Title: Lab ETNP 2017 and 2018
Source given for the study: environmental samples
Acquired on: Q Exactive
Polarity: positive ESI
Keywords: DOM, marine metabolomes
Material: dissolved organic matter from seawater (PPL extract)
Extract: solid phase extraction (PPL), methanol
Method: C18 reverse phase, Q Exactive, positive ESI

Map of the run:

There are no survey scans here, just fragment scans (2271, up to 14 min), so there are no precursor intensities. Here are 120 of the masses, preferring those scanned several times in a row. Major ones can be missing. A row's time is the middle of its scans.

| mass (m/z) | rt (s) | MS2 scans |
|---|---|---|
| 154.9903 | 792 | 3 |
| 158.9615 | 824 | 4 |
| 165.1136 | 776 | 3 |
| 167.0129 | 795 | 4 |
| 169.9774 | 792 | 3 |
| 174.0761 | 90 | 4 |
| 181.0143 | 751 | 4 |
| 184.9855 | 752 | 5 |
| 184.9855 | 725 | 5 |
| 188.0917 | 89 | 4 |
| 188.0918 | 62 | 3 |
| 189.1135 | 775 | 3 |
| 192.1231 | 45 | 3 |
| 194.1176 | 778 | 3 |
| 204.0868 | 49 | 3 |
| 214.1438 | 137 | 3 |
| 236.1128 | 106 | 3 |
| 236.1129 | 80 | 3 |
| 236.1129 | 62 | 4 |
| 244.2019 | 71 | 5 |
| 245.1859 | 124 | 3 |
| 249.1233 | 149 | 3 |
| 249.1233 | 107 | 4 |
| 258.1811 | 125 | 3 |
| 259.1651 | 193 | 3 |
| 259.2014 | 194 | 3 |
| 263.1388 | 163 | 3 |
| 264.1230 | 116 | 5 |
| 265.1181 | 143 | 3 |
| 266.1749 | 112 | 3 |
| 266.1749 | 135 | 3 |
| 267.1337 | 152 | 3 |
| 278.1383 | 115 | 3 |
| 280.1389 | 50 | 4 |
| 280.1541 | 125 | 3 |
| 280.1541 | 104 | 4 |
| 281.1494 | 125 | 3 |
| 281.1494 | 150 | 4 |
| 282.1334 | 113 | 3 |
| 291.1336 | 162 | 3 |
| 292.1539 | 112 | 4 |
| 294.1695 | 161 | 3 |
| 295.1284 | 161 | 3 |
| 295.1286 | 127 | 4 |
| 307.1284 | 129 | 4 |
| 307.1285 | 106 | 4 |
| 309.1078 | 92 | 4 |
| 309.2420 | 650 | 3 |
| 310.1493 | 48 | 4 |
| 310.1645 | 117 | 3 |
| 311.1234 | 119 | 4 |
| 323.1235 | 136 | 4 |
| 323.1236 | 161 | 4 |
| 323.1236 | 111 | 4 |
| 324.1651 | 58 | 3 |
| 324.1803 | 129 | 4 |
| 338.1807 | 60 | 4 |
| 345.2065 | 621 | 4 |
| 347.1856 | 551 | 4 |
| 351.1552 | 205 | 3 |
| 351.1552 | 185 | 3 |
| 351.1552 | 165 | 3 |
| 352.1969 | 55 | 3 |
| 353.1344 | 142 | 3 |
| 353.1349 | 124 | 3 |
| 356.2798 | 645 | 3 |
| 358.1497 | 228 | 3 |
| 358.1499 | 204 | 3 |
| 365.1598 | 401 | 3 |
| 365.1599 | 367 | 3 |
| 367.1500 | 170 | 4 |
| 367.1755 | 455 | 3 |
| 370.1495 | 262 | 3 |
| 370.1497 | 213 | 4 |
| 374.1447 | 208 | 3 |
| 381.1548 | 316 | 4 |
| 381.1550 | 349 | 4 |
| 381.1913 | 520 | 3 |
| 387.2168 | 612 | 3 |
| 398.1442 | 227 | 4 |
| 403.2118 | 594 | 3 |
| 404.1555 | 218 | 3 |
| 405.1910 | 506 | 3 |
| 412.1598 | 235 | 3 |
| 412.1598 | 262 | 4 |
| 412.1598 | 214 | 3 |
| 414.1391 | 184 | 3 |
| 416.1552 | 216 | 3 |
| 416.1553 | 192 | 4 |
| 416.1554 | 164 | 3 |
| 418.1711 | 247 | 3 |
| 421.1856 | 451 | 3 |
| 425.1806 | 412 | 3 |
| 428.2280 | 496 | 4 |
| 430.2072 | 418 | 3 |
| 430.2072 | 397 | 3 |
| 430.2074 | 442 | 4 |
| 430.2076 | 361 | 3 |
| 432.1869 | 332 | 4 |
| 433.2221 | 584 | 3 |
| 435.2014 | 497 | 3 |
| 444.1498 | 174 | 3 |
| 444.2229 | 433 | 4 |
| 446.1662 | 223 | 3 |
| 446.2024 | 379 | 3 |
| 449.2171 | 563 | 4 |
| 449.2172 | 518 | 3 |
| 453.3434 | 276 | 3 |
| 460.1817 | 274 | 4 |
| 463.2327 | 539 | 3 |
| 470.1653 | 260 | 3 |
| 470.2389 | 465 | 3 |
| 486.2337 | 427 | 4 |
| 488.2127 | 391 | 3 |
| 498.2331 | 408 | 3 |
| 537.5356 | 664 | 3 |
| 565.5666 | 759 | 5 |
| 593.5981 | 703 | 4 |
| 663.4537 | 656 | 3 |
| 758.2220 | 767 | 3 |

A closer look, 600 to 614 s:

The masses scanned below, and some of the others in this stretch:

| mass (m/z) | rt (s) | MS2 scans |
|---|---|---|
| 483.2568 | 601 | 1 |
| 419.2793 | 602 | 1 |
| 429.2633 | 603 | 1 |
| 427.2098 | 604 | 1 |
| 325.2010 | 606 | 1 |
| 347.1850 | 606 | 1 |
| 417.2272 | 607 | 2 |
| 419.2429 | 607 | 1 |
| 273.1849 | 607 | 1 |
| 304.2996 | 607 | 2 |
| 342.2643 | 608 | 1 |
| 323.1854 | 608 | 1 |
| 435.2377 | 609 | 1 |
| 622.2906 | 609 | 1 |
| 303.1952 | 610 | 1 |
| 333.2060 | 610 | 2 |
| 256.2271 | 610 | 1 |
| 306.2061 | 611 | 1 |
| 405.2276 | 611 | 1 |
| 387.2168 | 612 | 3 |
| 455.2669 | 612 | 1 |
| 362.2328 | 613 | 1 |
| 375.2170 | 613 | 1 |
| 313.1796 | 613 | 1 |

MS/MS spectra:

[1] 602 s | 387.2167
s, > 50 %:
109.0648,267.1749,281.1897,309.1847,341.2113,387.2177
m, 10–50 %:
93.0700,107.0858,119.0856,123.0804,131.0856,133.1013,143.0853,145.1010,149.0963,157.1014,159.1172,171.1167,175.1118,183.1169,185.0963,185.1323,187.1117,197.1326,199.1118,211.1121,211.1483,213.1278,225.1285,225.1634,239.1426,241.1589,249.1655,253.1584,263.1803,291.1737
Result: Ion formula C23H31O5+; adduct and structure open.
Peak formulas, by exact mass:
  93.0700: C7H9+
  107.0858: C8H11+
  109.0648: C7H9O+
  119.0856: C9H11+
  123.0804: C8H11O+
  131.0856: C10H11+
  133.1013: C10H13+
  143.0853: C11H11+
  145.1010: C11H13+
  149.0963: C10H13O+
  157.1014: C12H13+
  159.1172: C12H15+
  171.1167: C13H15+
  175.1118: C12H15O+
  183.1169: C14H15+
  185.0963: C13H13O+
  185.1323: C14H17+
  187.1117: C13H15O+
  197.1326: C15H17+
  199.1118: C14H15O+
  211.1121: C15H15O+
  211.1483: C16H19+
  213.1278: C15H17O+
  225.1285: C16H17O+
  225.1634: C17H21+
  239.1426: C17H19O+
  241.1589: C17H21O+
  253.1584: C18H21O+
  263.1803: C20H23+
  267.1749: C19H23O+
  281.1897: C20H25O+
  291.1737: C21H23O+
  309.1847: C21H25O2+ (loss of C2H6O3)
  341.2113: C22H29O3+ (loss of CH2O2)
  387.2177: precursor

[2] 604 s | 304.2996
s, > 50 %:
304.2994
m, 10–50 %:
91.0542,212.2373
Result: Benzododecinium, CCCCCCCCCCCC[N+](C)(C)Cc1ccccc1 or a close isomer (C21H38N, [M]+). Class: Benzene and substituted derivatives.
Peak formulas, by exact mass:
  91.0542: C7H7+
  212.2373: C14H30N+ (loss of C7H8)
  304.2994: precursor

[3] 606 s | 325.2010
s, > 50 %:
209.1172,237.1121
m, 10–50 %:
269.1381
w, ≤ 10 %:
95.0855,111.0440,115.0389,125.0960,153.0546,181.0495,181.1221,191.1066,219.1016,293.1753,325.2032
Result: C18H29O5+; most likely C18H28O5 as [M+H]+. No structure assigned.
Peak formulas, by exact mass:
  111.0440: C6H7O2+
  153.0546: C8H9O3+
  181.0495: C9H9O4+
  191.1066: C12H15O2+
  209.1172: C12H17O3+
  237.1121: C13H17O4+ (loss of C5H12O)
  269.1381: C14H21O5+ (loss of C4H8)
  293.1753: C17H25O4+ (loss of CH4O)
  325.2032: precursor

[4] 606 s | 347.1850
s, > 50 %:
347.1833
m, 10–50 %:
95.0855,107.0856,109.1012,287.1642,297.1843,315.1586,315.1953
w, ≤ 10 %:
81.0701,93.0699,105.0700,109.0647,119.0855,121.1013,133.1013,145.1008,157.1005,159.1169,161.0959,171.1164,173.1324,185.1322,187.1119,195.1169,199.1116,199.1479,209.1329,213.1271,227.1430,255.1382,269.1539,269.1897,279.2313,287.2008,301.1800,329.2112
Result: Ion formula C20H27O5+; adduct and structure open. This scan alone may not settle the call.
Peak formulas, by exact mass:
  81.0701: C6H9+
  93.0699: C7H9+
  95.0855: C7H11+
  105.0700: C8H9+
  107.0856: C8H11+
  109.0647: C7H9O+
  109.1012: C8H13+
  119.0855: C9H11+
  121.1013: C9H13+
  133.1013: C10H13+
  145.1008: C11H13+
  157.1005: C12H13+
  159.1169: C12H15+
  161.0959: C11H13O+
  171.1164: C13H15+
  173.1324: C13H17+
  185.1322: C14H17+
  187.1119: C13H15O+
  195.1169: C15H15+
  199.1116: C14H15O+
  199.1479: C15H19+
  209.1329: C16H17+
  213.1271: C15H17O+
  227.1430: C16H19O+
  255.1382: C17H19O2+ (loss of C3H8O3)
  269.1539: C18H21O2+ (loss of C2H6O3)
  269.1897: C19H25O+ (loss of CH2O4)
  287.1642: C18H23O3+ (loss of C2H4O2)
  301.1800: C19H25O3+ (loss of CH2O2)
  315.1586: C19H23O4+ (loss of CH4O)
  347.1833: precursor

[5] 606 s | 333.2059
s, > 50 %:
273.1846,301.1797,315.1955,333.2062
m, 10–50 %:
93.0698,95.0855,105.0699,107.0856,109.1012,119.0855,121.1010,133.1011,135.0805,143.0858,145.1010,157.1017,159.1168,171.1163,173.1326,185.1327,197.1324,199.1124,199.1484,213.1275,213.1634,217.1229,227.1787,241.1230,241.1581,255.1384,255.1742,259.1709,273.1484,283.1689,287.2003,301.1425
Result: Ion formula C20H29O4+; adduct and structure open.
Peak formulas, by exact mass:
  93.0698: C7H9+
  95.0855: C7H11+
  105.0699: C8H9+
  107.0856: C8H11+
  109.1012: C8H13+
  119.0855: C9H11+
  121.1010: C9H13+
  133.1011: C10H13+
  135.0805: C9H11O+
  143.0858: C11H11+
  145.1010: C11H13+
  157.1017: C12H13+
  159.1168: C12H15+
  171.1163: C13H15+
  173.1326: C13H17+
  185.1327: C14H17+
  197.1324: C15H17+
  199.1124: C14H15O+
  199.1484: C15H19+
  213.1275: C15H17O+
  213.1634: C16H21+
  217.1229: C14H17O2+
  227.1787: C17H23+
  241.1581: C17H21O+ (loss of C3H8O3)
  255.1384: C17H19O2+
  255.1742: C18H23O+ (loss of C2H6O3)
  273.1484: C17H21O3+ (loss of C3H8O)
  273.1846: C18H25O2+ (loss of C2H4O2)
  283.1689: C19H23O2+
  287.2003: C19H27O2+ (loss of CH2O2)
  301.1797: C19H25O3+ (loss of CH4O)
  315.1955: C20H27O3+ (loss of H2O)
  333.2062: precursor

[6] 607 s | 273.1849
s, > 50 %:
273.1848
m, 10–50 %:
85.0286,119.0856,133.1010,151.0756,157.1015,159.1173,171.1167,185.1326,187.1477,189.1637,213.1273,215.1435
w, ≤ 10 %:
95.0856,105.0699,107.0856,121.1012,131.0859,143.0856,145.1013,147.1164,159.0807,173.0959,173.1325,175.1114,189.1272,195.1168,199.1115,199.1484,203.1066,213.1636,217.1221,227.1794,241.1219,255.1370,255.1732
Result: Ion formula C18H25O2+; adduct and structure open.
Peak formulas, by exact mass:
  85.0286: C4H5O2+
  95.0856: C7H11+
  105.0699: C8H9+
  107.0856: C8H11+
  119.0856: C9H11+
  121.1012: C9H13+
  131.0859: C10H11+
  133.1010: C10H13+
  143.0856: C11H11+
  145.1013: C11H13+
  147.1164: C11H15+
  151.0756: C9H11O2+
  157.1015: C12H13+
  159.0807: C11H11O+
  159.1173: C12H15+
  171.1167: C13H15+
  173.0959: C12H13O+
  173.1325: C13H17+
  175.1114: C12H15O+ (loss of C6H10O)
  185.1326: C14H17+ (loss of C4H8O2)
  187.1477: C14H19+ (loss of C4H6O2)
  189.1272: C13H17O+ (loss of C5H8O)
  189.1637: C14H21+ (loss of C4H4O2)
  195.1168: C15H15+
  199.1115: C14H15O+ (loss of C4H10O)
  199.1484: C15H19+ (loss of C3H6O2)
  203.1066: C13H15O2+ (loss of C5H10)
  213.1273: C15H17O+ (loss of C3H8O)
  213.1636: C16H21+ (loss of C2H4O2)
  215.1435: C15H19O+ (loss of C3H6O)
  217.1221: C14H17O2+ (loss of C4H8)
  227.1794: C17H23+ (loss of CH2O2)
  255.1732: C18H23O+ (loss of H2O)
  273.1848: precursor

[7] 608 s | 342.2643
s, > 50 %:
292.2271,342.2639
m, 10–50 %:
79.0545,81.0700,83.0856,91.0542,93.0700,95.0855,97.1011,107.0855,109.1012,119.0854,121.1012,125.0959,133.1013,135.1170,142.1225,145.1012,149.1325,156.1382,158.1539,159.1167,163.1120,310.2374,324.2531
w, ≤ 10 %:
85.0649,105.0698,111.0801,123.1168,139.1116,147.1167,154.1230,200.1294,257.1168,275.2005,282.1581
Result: Ion formula C19H36NO4+; adduct and structure open.
Peak formulas, by exact mass:
  79.0545: C6H7+
  81.0700: C6H9+
  83.0856: C6H11+
  85.0649: C5H9O+
  91.0542: C7H7+
  93.0700: C7H9+
  95.0855: C7H11+
  97.1011: C7H13+
  105.0698: C8H9+
  107.0855: C8H11+
  109.1012: C8H13+
  111.0801: C7H11O+
  119.0854: C9H11+
  121.1012: C9H13+
  123.1168: C9H15+
  125.0959: C8H13O+
  133.1013: C10H13+
  135.1170: C10H15+
  139.1116: C9H15O+
  142.1225: C8H16NO+
  145.1012: C11H13+
  147.1167: C11H15+
  149.1325: C11H17+
  154.1230: C9H16NO+
  156.1382: C9H18NO+
  158.1539: C9H20NO+
  159.1167: C12H15+
  163.1120: C11H15O+
  275.2005: C18H27O2+
  292.2271: C18H30NO2+
  310.2374: C18H32NO3+ (loss of CH4O)
  324.2531: C19H34NO3+ (loss of H2O)
  342.2639: precursor

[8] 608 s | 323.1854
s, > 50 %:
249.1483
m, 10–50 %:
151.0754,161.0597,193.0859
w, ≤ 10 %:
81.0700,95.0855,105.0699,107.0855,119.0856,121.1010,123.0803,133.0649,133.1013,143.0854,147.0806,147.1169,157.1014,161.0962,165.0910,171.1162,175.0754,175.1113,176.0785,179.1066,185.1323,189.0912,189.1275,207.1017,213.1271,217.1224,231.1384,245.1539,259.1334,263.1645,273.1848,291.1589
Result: C18H27O5+; most likely C18H26O5 as [M+H]+. No structure assigned.
Peak formulas, by exact mass:
  107.0855: C8H11+
  119.0856: C9H11+
  133.0649: C9H9O+
  147.0806: C10H11O+
  151.0754: C9H11O2+
  157.1014: C12H13+
  161.0597: C10H9O2+
  171.1162: C13H15+
  175.0754: C11H11O2+
  179.1066: C11H15O2+
  189.1275: C13H17O+
  193.0859: C11H13O3+
  231.1384: C15H19O2+ (loss of C3H8O3)
  249.1483: C15H21O3+ (loss of C3H6O2)
  263.1645: C16H23O3+ (loss of C2H4O2)

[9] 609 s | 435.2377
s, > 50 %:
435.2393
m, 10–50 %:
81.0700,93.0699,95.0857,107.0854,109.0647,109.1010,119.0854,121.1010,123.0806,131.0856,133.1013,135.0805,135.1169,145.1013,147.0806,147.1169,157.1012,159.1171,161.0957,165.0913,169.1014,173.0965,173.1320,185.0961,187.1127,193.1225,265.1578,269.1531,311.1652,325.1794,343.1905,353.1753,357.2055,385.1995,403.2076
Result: Best ion formula, uncertain: C24H35O7+.
Peak formulas, by exact mass:
  81.0700: C6H9+
  93.0699: C7H9+
  95.0857: C7H11+
  107.0854: C8H11+
  109.0647: C7H9O+
  109.1010: C8H13+
  119.0854: C9H11+
  121.1010: C9H13+
  123.0806: C8H11O+
  131.0856: C10H11+
  133.1013: C10H13+
  135.0805: C9H11O+
  135.1169: C10H15+
  145.1013: C11H13+
  147.0806: C10H11O+
  147.1169: C11H15+
  157.1012: C12H13+
  159.1171: C12H15+
  161.0957: C11H13O+
  165.0913: C10H13O2+
  169.1014: C13H13+
  173.0965: C12H13O+
  173.1320: C13H17+
  185.0961: C13H13O+
  187.1127: C13H15O+
  193.1225: C12H17O2+
  269.1531: C18H21O2+
  325.1794: C21H25O3+
  343.1905: C21H27O4+ (loss of C3H8O3)
  353.1753: C22H25O4+
  357.2055: C22H29O4+ (loss of C2H6O3)
  385.1995: C23H29O5+
  435.2393: precursor

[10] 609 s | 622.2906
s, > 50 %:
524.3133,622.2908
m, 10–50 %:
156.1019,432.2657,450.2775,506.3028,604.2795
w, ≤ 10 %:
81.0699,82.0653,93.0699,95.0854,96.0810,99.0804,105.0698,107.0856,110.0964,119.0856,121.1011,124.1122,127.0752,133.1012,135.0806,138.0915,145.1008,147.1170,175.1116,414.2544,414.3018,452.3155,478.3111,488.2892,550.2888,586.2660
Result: Precursor loses H2O to 604.2795, H3PO4 to 524.3133. Low-mass fragments fit 156.1019 C8H14NO2+, 147.1170 C11H15+, 138.0915 C8H12NO+, 119.0856 C9H11+, 110.0964 C7H12N+, 81.0699 C6H9+. No formula scored well. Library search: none.

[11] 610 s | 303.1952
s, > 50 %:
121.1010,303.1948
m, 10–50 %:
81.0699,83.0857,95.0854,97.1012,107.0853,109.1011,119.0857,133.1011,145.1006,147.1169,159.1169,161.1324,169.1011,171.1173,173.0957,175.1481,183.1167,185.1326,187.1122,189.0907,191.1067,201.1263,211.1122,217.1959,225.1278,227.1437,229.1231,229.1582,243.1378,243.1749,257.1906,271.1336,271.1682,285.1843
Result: Ion formula C19H27O3+; adduct and structure open.
Peak formulas, by exact mass:
  81.0699: C6H9+
  83.0857: C6H11+
  95.0854: C7H11+
  97.1012: C7H13+
  107.0853: C8H11+
  109.1011: C8H13+
  119.0857: C9H11+
  121.1010: C9H13+
  133.1011: C10H13+
  145.1006: C11H13+
  147.1169: C11H15+
  159.1169: C12H15+
  161.1324: C12H17+
  169.1011: C13H13+
  171.1173: C13H15+
  173.0957: C12H13O+
  175.1481: C13H19+
  183.1167: C14H15+
  185.1326: C14H17+
  187.1122: C13H15O+
  189.0907: C12H13O2+
  191.1067: C12H15O2+
  217.1959: C16H25+ (loss of C3H2O3)
  225.1278: C16H17O+
  227.1437: C16H19O+ (loss of C3H8O2)
  229.1231: C15H17O2+ (loss of C4H10O)
  229.1582: C16H21O+ (loss of C3H6O2)
  243.1378: C16H19O2+ (loss of C3H8O)
  243.1749: C17H23O+ (loss of C2H4O2)
  257.1906: C18H25O+ (loss of CH2O2)
  271.1682: C18H23O2+ (loss of CH4O)
  285.1843: C19H25O2+ (loss of H2O)
  303.1948: precursor

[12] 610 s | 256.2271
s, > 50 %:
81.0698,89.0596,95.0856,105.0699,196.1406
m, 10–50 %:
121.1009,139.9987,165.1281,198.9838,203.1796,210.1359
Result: Ion formula C15H30NO2+; adduct and structure open.
Peak formulas, by exact mass:
  81.0698: C6H9+
  95.0856: C7H11+
  105.0699: C8H9+
  121.1009: C9H13+
  203.1796: C15H23+ (loss of 2 H2O + NH3)

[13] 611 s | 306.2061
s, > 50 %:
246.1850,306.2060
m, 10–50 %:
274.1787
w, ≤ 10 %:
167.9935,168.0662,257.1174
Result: Ion formula C18H28NO3+; adduct and structure open.
Ranked candidates for C18H27NO3 [M+H]+:
  CC(=O)OC1CCN2CCCC3C(=O)CC4CC(C)CC32C41 0.17
  CC(=O)OC1CC2CC(C)CC34C(CCC23)NC(=O)CCC14 0.08
  CC(=O)OC1C(C)C=C2N3CCCC4C(O)CC1C24CCC3 0.06
  other 0.69
Peak formulas, by exact mass:
  246.1850: C16H24NO+ (loss of C2H4O2)
  306.2060: precursor

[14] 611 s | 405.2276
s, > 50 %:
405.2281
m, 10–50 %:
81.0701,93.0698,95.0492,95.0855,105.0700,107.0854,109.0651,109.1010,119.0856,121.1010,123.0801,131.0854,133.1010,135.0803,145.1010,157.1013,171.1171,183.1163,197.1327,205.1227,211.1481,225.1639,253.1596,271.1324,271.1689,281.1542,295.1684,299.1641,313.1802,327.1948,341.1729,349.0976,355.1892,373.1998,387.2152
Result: Ion formula C23H33O6+; adduct and structure open.
Peak formulas, by exact mass:
  81.0701: C6H9+
  93.0698: C7H9+
  95.0492: C6H7O+
  95.0855: C7H11+
  105.0700: C8H9+
  107.0854: C8H11+
  109.0651: C7H9O+
  109.1010: C8H13+
  119.0856: C9H11+
  121.1010: C9H13+
  123.0801: C8H11O+
  131.0854: C10H11+
  133.1010: C10H13+
  135.0803: C9H11O+
  145.1010: C11H13+
  157.1013: C12H13+
  171.1171: C13H15+
  183.1163: C14H15+
  197.1327: C15H17+
  205.1227: C13H17O2+
  211.1481: C16H19+
  225.1639: C17H21+
  253.1596: C18H21O+
  271.1324: C17H19O3+
  271.1689: C18H23O2+
  295.1684: C20H23O2+
  299.1641: C19H23O3+
  313.1802: C20H25O3+ (loss of C3H8O3)
  327.1948: C21H27O3+ (loss of C2H6O3)
  355.1892: C22H27O4+
  373.1998: C22H29O5+ (loss of CH4O)
  387.2152: C23H31O5+ (loss of H2O)
  405.2281: precursor

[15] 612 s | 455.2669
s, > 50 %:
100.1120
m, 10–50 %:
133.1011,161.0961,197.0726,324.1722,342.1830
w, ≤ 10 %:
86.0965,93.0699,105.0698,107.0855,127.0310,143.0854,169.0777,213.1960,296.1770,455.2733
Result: Low-mass fragments fit 143.0854 C11H11+, 133.1011 C10H13+, 105.0698 C8H9+, 100.1120 C6H14N+, 86.0965 C5H12N+. No formula scored well. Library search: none.

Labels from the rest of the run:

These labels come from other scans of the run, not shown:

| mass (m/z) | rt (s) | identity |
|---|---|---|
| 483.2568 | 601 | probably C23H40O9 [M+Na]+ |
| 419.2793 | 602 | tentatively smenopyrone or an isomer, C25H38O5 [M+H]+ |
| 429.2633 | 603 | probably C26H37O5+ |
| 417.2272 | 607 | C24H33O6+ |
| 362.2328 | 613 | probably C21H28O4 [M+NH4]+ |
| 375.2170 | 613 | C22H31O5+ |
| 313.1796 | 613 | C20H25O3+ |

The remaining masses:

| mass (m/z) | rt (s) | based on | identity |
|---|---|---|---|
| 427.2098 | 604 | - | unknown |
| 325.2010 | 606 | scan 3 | probably C18H28O5 [M+H]+ |
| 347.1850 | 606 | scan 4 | probably C20H27O5+ |
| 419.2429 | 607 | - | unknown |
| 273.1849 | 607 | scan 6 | C18H25O2+ |
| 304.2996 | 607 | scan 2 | Benzododecinium or an isomer, C21H38N [M]+, usually a lab contaminant |
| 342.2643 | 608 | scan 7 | C19H36NO4+ |
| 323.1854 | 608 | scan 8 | probably C18H26O5 [M+H]+ |
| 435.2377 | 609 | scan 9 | tentatively C24H35O7+ |
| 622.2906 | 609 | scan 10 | unknown |
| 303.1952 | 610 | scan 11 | C19H27O3+ |
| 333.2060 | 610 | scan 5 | C20H29O4+ |
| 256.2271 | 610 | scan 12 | C15H30NO2+ |
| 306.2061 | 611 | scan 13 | C18H28NO3+ |
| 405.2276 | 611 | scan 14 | C23H33O6+ |
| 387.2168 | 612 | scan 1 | C23H31O5+ |
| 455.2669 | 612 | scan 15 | unknown |